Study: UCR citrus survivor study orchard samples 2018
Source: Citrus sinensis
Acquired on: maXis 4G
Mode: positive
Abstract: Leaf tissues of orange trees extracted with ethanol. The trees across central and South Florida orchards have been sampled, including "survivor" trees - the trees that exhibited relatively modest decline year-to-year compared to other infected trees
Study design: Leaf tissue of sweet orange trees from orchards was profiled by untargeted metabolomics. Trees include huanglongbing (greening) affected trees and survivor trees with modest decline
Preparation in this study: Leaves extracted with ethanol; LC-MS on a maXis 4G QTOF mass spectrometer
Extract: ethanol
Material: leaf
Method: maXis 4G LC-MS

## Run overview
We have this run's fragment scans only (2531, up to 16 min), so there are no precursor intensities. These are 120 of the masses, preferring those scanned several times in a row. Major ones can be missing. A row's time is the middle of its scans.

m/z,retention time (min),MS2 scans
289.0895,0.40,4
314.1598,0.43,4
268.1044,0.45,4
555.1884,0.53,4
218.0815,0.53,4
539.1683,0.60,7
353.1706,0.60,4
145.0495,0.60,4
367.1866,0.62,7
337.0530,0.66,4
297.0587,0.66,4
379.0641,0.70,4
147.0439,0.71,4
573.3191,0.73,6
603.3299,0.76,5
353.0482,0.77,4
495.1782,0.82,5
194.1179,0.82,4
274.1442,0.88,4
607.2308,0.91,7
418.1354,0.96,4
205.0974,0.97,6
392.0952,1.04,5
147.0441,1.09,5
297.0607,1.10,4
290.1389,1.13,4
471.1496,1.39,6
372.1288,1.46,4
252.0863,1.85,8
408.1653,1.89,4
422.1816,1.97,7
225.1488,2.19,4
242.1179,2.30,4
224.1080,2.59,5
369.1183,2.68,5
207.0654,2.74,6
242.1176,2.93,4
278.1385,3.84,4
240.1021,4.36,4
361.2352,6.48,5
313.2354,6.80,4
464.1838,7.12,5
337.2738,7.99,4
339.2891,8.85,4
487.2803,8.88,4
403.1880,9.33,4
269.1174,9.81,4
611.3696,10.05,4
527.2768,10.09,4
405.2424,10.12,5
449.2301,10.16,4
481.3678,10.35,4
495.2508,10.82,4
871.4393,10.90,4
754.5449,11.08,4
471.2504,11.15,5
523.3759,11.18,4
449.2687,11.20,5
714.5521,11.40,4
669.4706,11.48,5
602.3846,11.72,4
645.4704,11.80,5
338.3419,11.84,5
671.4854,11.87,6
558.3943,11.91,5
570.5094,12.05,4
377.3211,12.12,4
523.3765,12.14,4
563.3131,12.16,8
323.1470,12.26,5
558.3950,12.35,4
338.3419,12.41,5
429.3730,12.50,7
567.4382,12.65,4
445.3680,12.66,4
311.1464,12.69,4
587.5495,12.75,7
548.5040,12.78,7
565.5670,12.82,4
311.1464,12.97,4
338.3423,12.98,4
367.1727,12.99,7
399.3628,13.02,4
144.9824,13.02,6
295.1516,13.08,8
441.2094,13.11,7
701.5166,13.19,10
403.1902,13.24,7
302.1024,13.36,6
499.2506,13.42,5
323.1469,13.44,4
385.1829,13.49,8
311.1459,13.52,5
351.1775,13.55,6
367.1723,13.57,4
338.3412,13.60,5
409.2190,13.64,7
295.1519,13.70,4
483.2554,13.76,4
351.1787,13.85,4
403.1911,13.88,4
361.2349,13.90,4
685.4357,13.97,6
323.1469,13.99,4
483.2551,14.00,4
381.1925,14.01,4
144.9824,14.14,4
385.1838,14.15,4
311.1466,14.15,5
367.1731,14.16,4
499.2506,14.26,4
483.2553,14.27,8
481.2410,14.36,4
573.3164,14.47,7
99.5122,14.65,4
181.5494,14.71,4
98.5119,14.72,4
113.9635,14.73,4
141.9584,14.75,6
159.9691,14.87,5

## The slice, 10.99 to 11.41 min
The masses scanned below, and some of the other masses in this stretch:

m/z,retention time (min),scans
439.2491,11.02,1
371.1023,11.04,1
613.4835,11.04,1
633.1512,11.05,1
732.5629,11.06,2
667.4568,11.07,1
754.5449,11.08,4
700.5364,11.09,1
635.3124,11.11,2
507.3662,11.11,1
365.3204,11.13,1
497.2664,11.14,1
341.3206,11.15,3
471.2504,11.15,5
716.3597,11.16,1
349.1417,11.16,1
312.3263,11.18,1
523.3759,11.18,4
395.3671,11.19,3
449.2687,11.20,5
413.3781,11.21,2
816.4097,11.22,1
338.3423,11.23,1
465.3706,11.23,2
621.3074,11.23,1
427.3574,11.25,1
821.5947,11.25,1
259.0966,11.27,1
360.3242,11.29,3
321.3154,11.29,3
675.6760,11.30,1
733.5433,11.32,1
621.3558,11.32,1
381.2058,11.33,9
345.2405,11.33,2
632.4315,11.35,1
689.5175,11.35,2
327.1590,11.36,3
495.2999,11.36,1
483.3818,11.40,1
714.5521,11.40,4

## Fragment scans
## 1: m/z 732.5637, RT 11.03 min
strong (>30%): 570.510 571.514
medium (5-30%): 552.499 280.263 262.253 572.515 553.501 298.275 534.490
Ion C40H78NO10+, likely [M+H]+ of C40H77NO10; structure open. (p = 0.96). Likely class: Sphingolipids.
Assigned peaks:
570.510 = C34H68NO5+ loss of C6H10O5
552.499 = C34H66NO4+ loss of C6H12O6
534.490 = C34H64NO3+ loss of C6H14O7
298.275 = C18H36NO2+
280.263 = C18H34NO+
262.253 = C18H32N+

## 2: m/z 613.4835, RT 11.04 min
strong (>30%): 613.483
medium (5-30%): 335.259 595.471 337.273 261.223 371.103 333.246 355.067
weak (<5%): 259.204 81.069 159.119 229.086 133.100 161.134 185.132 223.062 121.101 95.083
Ion C39H65O5+, likely [M+H]+ of C39H64O5; structure open. (p = 0.83).
Assigned peaks:
613.483 = precursor
595.471 = C39H63O4+ loss of H2O
337.273 = C21H37O3+
335.259 = C21H35O3+
261.223 = C18H29O+
259.204 = C18H27O+
229.086 = C14H13O3+
185.132 = C14H17+
133.100 = C10H13+
121.101 = C9H13+
81.069 = C6H9+

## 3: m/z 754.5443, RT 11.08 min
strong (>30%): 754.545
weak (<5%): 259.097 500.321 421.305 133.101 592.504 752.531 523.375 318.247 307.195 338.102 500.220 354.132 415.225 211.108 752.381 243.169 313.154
Elutes with scan 1, and the two masses fit one molecule, C40H77NO10, as [M+H]+ there and [M+Na]+ here. That would make the ion C40H77NNaO10+.
Assigned peaks:
754.545 = precursor
307.195 = C21H25NO+•
259.097 = C15H15O4+
133.101 = C10H13+

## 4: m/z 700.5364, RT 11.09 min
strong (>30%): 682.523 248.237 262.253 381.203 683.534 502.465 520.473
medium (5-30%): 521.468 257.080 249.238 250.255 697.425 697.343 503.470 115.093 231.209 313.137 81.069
Ion C39H74NO9+, likely [M+H]+ of C39H73NO9; structure open. (p = 0.99). Likely class: Sphingolipids.
Assigned peaks:
683.534 = C39H73NO8+•
682.523 = C39H72NO8+ loss of H2O
521.468 = C37H61O+
520.473 = C33H62NO3+ loss of C6H12O6
502.465 = C33H60NO2+ loss of C6H14O7
381.203 = C24H29O4+
262.253 = C18H32N+
257.080 = C15H13O4+
248.237 = C17H30N+

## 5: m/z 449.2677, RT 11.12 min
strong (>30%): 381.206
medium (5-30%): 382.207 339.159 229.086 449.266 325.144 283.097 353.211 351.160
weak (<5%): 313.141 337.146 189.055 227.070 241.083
Tentative composition C29H37O4+. (p = 0.58).
Assigned peaks:
449.266 = precursor
381.206 = C24H29O4+ loss of C5H8
353.211 = C23H29O3+ loss of C6H8O
351.160 = C22H23O4+ loss of C7H14
339.159 = C21H23O4+ loss of C8H14
325.144 = C20H21O4+ loss of C9H16
283.097 = C17H15O4+ loss of C12H22
229.086 = C14H13O3+
227.070 = C14H11O3+
189.055 = C11H9O3+

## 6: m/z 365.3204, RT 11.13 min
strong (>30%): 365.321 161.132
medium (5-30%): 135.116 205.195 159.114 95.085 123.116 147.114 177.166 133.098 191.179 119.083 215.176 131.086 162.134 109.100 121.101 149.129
Tentative composition C27H41+.

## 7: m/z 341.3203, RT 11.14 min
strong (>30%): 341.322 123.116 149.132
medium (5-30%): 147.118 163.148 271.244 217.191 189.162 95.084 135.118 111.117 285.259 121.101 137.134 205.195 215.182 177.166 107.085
Ion formula C25H41+; adduct and structure open.

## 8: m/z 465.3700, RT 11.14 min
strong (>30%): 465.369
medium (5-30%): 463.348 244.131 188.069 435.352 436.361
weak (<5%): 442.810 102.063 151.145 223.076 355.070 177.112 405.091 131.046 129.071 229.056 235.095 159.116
Ion formula C30H50NaO2+; adduct and structure open. This ion alone may not settle the call.

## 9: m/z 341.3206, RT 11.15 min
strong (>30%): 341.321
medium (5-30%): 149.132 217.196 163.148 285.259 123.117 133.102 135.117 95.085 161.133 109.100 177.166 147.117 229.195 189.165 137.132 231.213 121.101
Ion formula C25H41+; adduct and structure open. (p = 1.00).
Assigned peaks:
341.321 = precursor
285.259 = C21H33+ loss of C4H8
229.195 = C17H25+ loss of C8H16
217.196 = C16H25+ loss of C9H16
189.165 = C14H21+ loss of C11H20
163.148 = C12H19+ loss of C13H22
161.133 = C12H17+ loss of C13H24
149.132 = C11H17+ loss of C14H24
147.117 = C11H15+ loss of C14H26
137.132 = C10H17+
135.117 = C10H15+
123.117 = C9H15+
121.101 = C9H13+
95.085 = C7H11+

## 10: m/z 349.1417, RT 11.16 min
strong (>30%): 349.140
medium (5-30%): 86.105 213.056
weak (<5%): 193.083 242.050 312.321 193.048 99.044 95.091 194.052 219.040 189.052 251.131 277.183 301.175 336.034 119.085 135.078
Ion formula C20H22NaO4+; adduct and structure open. This ion alone may not settle the call.

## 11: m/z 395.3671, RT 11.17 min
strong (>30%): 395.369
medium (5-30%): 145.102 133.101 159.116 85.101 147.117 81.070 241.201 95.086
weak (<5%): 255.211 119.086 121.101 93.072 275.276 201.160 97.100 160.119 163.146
Tentative composition C29H47+. (p = 0.90).
Assigned peaks:
395.369 = precursor
255.211 = C19H27+ loss of C10H20
159.116 = C12H15+
147.117 = C11H15+
145.102 = C11H13+
133.101 = C10H13+
121.101 = C9H13+
119.086 = C9H11+
97.100 = C7H13+
95.086 = C7H11+
85.101 = C6H13+
81.070 = C6H9+
Structure candidates, most likely first:
Ikshusterol, CCC(CCC(C)C1CCC2C3C(O)C=C4CC(O)CCC4(C)C3CCC12C)C(C)C as [M+H-2H2O]+ 0.08
CCC(C=CC(C)C1CCC2C3CC=C4C=CCCC4(C)C3CCC12C)C(C)C as [M+H]+ 0.06
CCC(C=CC(C)C1CCC2C3CC=C4CC=CCC4(C)C3CCC12C)C(C)C as [M+H]+ 0.04
none of these 0.82

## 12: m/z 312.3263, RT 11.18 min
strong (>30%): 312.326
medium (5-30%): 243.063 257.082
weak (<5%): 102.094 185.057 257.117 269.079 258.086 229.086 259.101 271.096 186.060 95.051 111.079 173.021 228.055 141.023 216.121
Tentative composition C20H42NO+. This scan alone may not settle the call.

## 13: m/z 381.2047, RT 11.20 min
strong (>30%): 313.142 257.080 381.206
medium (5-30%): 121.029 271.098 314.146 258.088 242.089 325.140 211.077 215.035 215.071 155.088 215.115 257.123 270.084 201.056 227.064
Ion C24H29O4+, likely [M+H]+ of C24H28O4; structure open. This scan alone may not settle the call. (p = 0.79).
Assigned peaks:
381.206 = precursor
313.142 = C19H21O4+ loss of C5H8
271.098 = C16H15O4+ loss of C8H14
258.088 = C15H14O4+•
257.080 = C15H13O4+ loss of C9H16
215.071 = C13H11O3+ loss of C11H18O
215.035 = C12H7O4+ loss of C12H22
211.077 = C14H11O2+ loss of C10H18O2
121.029 = C7H5O2+
Structure candidates for C24H28O4 [M+H]+, most likely first:
Ponfolin, C=CC(C)(C)Oc1c2c(c(C(C)(C)C=C)c3oc(=O)ccc13)OC(C)(C)C=C2 0.34
Clausarin, C=CC(C)(C)c1cc2c(O)c3c(c(C(C)(C)C=C)c2oc1=O)OC(C)(C)C=C3 0.04
none of these 0.62

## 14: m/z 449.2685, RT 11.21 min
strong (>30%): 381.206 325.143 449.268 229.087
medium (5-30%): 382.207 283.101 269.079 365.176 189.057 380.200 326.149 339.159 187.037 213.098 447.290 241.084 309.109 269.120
Ion formula C29H37O4+; adduct and structure open. (p = 0.94).
Assigned peaks:
449.268 = precursor
381.206 = C24H29O4+ loss of C5H8
380.200 = C24H28O4+•
365.176 = C23H25O4+ loss of C6H12
339.159 = C21H23O4+ loss of C8H14
325.143 = C20H21O4+ loss of C9H16
269.079 = C16H13O4+ loss of C13H24
229.087 = C14H13O3+
Structure candidates for C29H36O4 [M+H]+, most likely first:
CC(C)=CCCC(C)=CCc1cc(C=Cc2cc(O)c(CC=C(C)C)c(O)c2)cc(O)c1O 0.15
none of these 0.85

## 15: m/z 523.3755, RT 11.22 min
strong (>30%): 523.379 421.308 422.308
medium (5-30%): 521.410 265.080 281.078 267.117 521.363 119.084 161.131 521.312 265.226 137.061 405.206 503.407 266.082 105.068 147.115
Tentative composition C32H52NaO4+. This scan alone may not settle the call.

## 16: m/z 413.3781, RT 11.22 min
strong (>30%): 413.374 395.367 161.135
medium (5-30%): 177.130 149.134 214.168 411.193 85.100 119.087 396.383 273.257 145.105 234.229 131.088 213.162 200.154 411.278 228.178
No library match. No formula scored well. Neutral losses: H2O to 395.367. Low-mass fragments fit 119.087 C9H11+.

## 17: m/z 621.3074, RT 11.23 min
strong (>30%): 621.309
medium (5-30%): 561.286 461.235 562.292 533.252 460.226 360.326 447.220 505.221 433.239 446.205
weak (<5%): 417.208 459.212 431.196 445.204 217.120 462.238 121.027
Tentative composition C37H41N4O5+. (p = 0.60).
Assigned peaks:
621.309 = precursor
561.286 = C35H37N4O3+ loss of C2H4O2
533.252 = C33H33N4O3+ loss of C4H8O2
505.221 = C31H29N4O3+ loss of C6H12O2
447.220 = C29H27N4O+ loss of C8H14O4
446.205 = C26H28N3O4+ loss of C11H13NO
431.196 = C26H27N2O4+ loss of C11H14N2O
217.120 = C9H17N2O4+
121.027 = C5H3N3O+•

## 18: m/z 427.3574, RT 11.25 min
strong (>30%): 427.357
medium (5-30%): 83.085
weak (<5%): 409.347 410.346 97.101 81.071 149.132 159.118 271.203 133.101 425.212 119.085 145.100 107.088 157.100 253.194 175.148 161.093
Ion formula C29H47O2+; adduct and structure open. (p = 1.00). Likely class: Steroids and steroid derivatives.
Assigned peaks:
427.357 = precursor
409.347 = C29H45O+ loss of H2O
253.194 = C19H25+ loss of C10H22O2
175.148 = C13H19+
149.132 = C11H17+
145.100 = C11H13+
133.101 = C10H13+
119.085 = C9H11+
97.101 = C7H13+
83.085 = C6H11+
81.071 = C6H9+

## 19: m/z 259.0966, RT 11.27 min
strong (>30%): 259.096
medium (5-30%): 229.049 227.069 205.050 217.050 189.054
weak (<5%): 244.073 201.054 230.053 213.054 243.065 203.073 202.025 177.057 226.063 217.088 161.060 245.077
Ion formula C15H15O4+; adduct and structure open. (p = 1.00). Likely class: Coumarins and derivatives.
Assigned peaks:
259.096 = precursor
244.073 = C14H12O4+•
243.065 = C14H11O4+ loss of CH4
229.049 = C13H9O4+ loss of C2H6
227.069 = C14H11O3+ loss of CH4O
217.050 = C12H9O4+ loss of C3H6
213.054 = C13H9O3+ loss of C2H6O
205.050 = C11H9O4+ loss of C4H6
201.054 = C12H9O3+ loss of C3H6O
189.054 = C11H9O3+ loss of C4H6O
161.060 = C10H9O2+ loss of C5H6O2

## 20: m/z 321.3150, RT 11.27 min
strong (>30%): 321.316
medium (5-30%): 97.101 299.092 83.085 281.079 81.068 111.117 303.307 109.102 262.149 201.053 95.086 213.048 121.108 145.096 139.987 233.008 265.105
Ion C22H41O+, likely [M+H-H2O]+ of C22H42O2; structure open.

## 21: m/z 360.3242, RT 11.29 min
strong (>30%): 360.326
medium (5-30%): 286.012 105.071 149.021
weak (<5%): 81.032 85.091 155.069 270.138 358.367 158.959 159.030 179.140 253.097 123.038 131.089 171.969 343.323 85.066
Tentative composition C22H43NNaO+. This ion alone may not settle the call.

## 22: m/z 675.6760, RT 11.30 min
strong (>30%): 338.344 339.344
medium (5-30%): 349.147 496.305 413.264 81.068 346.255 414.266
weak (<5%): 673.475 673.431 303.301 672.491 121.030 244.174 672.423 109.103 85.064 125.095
Tentative composition C44H87N2O2+. (p = 0.67).
Assigned peaks:
338.344 = C22H44NO+
303.301 = C17H39N2O2+
125.095 = C8H13O+
85.064 = C5H9O+

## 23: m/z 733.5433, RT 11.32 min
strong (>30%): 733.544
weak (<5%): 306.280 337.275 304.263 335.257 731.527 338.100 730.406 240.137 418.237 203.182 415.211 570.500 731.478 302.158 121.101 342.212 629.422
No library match. No formula scored well. Low-mass fragments fit 121.101 C9H13+.

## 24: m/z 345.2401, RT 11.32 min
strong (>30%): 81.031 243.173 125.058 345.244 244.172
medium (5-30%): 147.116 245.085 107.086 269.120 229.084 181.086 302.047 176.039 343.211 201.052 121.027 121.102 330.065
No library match. No formula scored well. Low-mass fragments fit 147.116 C11H15+, 107.086 C8H11+.

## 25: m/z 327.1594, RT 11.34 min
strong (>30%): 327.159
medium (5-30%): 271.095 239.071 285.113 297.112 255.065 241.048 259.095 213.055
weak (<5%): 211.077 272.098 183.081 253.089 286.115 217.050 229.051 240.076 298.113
Ion C20H23O4+, likely [M+H]+ of C20H22O4; structure open. (p = 0.98).
Assigned peaks:
327.159 = precursor
297.112 = C18H17O4+ loss of C2H6
285.113 = C17H17O4+ loss of C3H6
271.095 = C16H15O4+ loss of C4H8
259.095 = C15H15O4+ loss of C5H8
255.065 = C15H11O4+ loss of C5H12
241.048 = C14H9O4+ loss of C6H14
239.071 = C15H11O3+ loss of C5H12O
229.051 = C13H9O4+ loss of C7H14
217.050 = C12H9O4+ loss of C8H14
213.055 = C13H9O3+ loss of C7H14O
183.081 = C13H11O+ loss of C7H12O3
Structure candidates for C20H22O4 [M+H]+, most likely first:
Dentatin, C=CC(C)(C)c1c2c(c(OC)c3ccc(=O)oc13)C=CC(C)(C)O2 0.29
C=CC(C)(C)c1c(OC)c2c(c3ccc(=O)oc13)OC(C)(C)C=C2 0.17
none of these 0.54

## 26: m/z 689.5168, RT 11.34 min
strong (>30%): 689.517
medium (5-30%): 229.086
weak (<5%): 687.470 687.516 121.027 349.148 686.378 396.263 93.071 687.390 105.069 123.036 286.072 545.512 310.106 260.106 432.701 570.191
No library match. No formula scored well. Low-mass fragments fit 93.071 C7H9+.

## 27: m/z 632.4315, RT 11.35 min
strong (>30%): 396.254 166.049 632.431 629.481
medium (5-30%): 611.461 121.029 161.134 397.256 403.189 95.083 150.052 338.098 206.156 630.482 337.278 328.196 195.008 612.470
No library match. No formula scored well.

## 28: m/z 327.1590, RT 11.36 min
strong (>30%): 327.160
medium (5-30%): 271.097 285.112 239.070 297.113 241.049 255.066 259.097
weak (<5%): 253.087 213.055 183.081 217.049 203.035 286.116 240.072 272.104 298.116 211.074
Ion C20H23O4+, likely [M+H]+ of C20H22O4; structure open. (p = 0.98).
Assigned peaks:
327.160 = precursor
297.113 = C18H17O4+ loss of C2H6
285.112 = C17H17O4+ loss of C3H6
272.104 = C16H16O4+•
271.097 = C16H15O4+ loss of C4H8
259.097 = C15H15O4+ loss of C5H8
255.066 = C15H11O4+ loss of C5H12
253.087 = C16H13O3+ loss of C4H10O
241.049 = C14H9O4+ loss of C6H14
239.070 = C15H11O3+ loss of C5H12O
217.049 = C12H9O4+ loss of C8H14
213.055 = C13H9O3+ loss of C7H14O
203.035 = C11H7O4+ loss of C9H16
183.081 = C13H11O+ loss of C7H12O3
Structure candidates for C20H22O4 [M+H]+, most likely first:
Dentatin, C=CC(C)(C)c1c2c(c(OC)c3ccc(=O)oc13)C=CC(C)(C)O2 0.29
C=CC(C)(C)c1c(OC)c2c(c3ccc(=O)oc13)OC(C)(C)C=C2 0.17
none of these 0.54

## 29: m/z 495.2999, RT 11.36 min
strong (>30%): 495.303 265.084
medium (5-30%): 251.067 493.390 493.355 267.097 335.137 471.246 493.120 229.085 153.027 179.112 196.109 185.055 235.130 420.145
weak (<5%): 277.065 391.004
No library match. No formula scored well.

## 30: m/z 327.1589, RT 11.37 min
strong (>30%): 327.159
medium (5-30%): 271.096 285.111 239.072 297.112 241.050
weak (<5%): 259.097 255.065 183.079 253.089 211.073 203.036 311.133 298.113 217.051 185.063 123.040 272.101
Ion C20H23O4+, likely [M+H]+ of C20H22O4; structure open. (p = 0.97).
Assigned peaks:
327.159 = precursor
297.112 = C18H17O4+ loss of C2H6
285.111 = C17H17O4+ loss of C3H6
271.096 = C16H15O4+ loss of C4H8
259.097 = C15H15O4+ loss of C5H8
255.065 = C15H11O4+ loss of C5H12
241.050 = C14H9O4+ loss of C6H14
217.051 = C12H9O4+ loss of C8H14
183.079 = C13H11O+ loss of C7H12O3
Structure candidates for C20H22O4 [M+H]+, most likely first:
Dentatin, C=CC(C)(C)c1c2c(c(OC)c3ccc(=O)oc13)C=CC(C)(C)O2 0.29
C=CC(C)(C)c1c(OC)c2c(c3ccc(=O)oc13)OC(C)(C)C=C2 0.17
none of these 0.54

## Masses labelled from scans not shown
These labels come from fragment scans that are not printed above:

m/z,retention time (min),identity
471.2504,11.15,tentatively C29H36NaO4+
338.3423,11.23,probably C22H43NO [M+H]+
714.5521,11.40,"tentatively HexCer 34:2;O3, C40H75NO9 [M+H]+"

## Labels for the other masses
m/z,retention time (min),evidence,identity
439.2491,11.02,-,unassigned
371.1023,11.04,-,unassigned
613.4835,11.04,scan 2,probably C39H64O5 [M+H]+
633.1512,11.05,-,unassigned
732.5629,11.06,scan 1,probably C40H77NO10 [M+H]+
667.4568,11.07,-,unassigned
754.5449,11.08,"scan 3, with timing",probably [M+Na]+ of the molecule that gives 732.5629 (C40H77NO10)
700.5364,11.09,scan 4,probably C39H73NO9 [M+H]+
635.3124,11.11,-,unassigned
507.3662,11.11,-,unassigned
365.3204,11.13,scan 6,tentatively C27H41+
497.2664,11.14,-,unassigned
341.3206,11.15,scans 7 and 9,probably C25H41+
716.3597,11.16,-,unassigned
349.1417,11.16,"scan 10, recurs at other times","probably C20H22NaO4+ (perhaps background, or a peak's tail)"
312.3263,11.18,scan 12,tentatively C20H42NO+
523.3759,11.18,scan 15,tentatively C32H52NaO4+
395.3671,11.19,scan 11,tentatively C29H47+
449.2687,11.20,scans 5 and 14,tentatively C29H37O4+
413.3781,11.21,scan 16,unassigned
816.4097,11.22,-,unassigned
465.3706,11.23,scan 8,probably C30H50NaO2+
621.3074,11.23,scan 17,tentatively C37H41N4O5+
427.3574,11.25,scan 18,C29H47O2+
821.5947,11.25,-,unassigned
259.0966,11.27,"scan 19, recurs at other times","C15H15O4+ (perhaps background, or a peak's tail)"
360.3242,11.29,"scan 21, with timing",probably [M+Na]+ of the molecule that gives 338.3423 (C22H43NO)
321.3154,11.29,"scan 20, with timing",probably [M+H-NH3]+ of the molecule that gives 338.3423 (C22H43NO)
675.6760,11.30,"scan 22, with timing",probably [2M+H]+ of the molecule that gives 338.3423 (C22H43NO)
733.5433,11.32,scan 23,unassigned
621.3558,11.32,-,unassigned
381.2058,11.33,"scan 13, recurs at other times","probably C24H28O4 [M+H]+ (perhaps background, or a peak's tail)"
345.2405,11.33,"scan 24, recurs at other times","unassigned (perhaps background, or a peak's tail)"
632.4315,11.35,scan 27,unassigned
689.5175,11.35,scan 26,unassigned
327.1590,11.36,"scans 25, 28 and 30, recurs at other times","probably C20H22O4 [M+H]+ (perhaps background, or a peak's tail)"
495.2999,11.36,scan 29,unassigned
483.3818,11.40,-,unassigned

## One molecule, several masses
- At 11.06 min, 2 masses probably come from one molecule, C40H77NO10: 732.5629 [M+H]+ and 754.5449 [M+Na]+.
- At 11.23 min, 4 masses probably come from one molecule, C22H43NO: 338.3423 [M+H]+, 360.3242 [M+Na]+, 675.6760 [2M+H]+ and 321.3154 [M+H-NH3]+.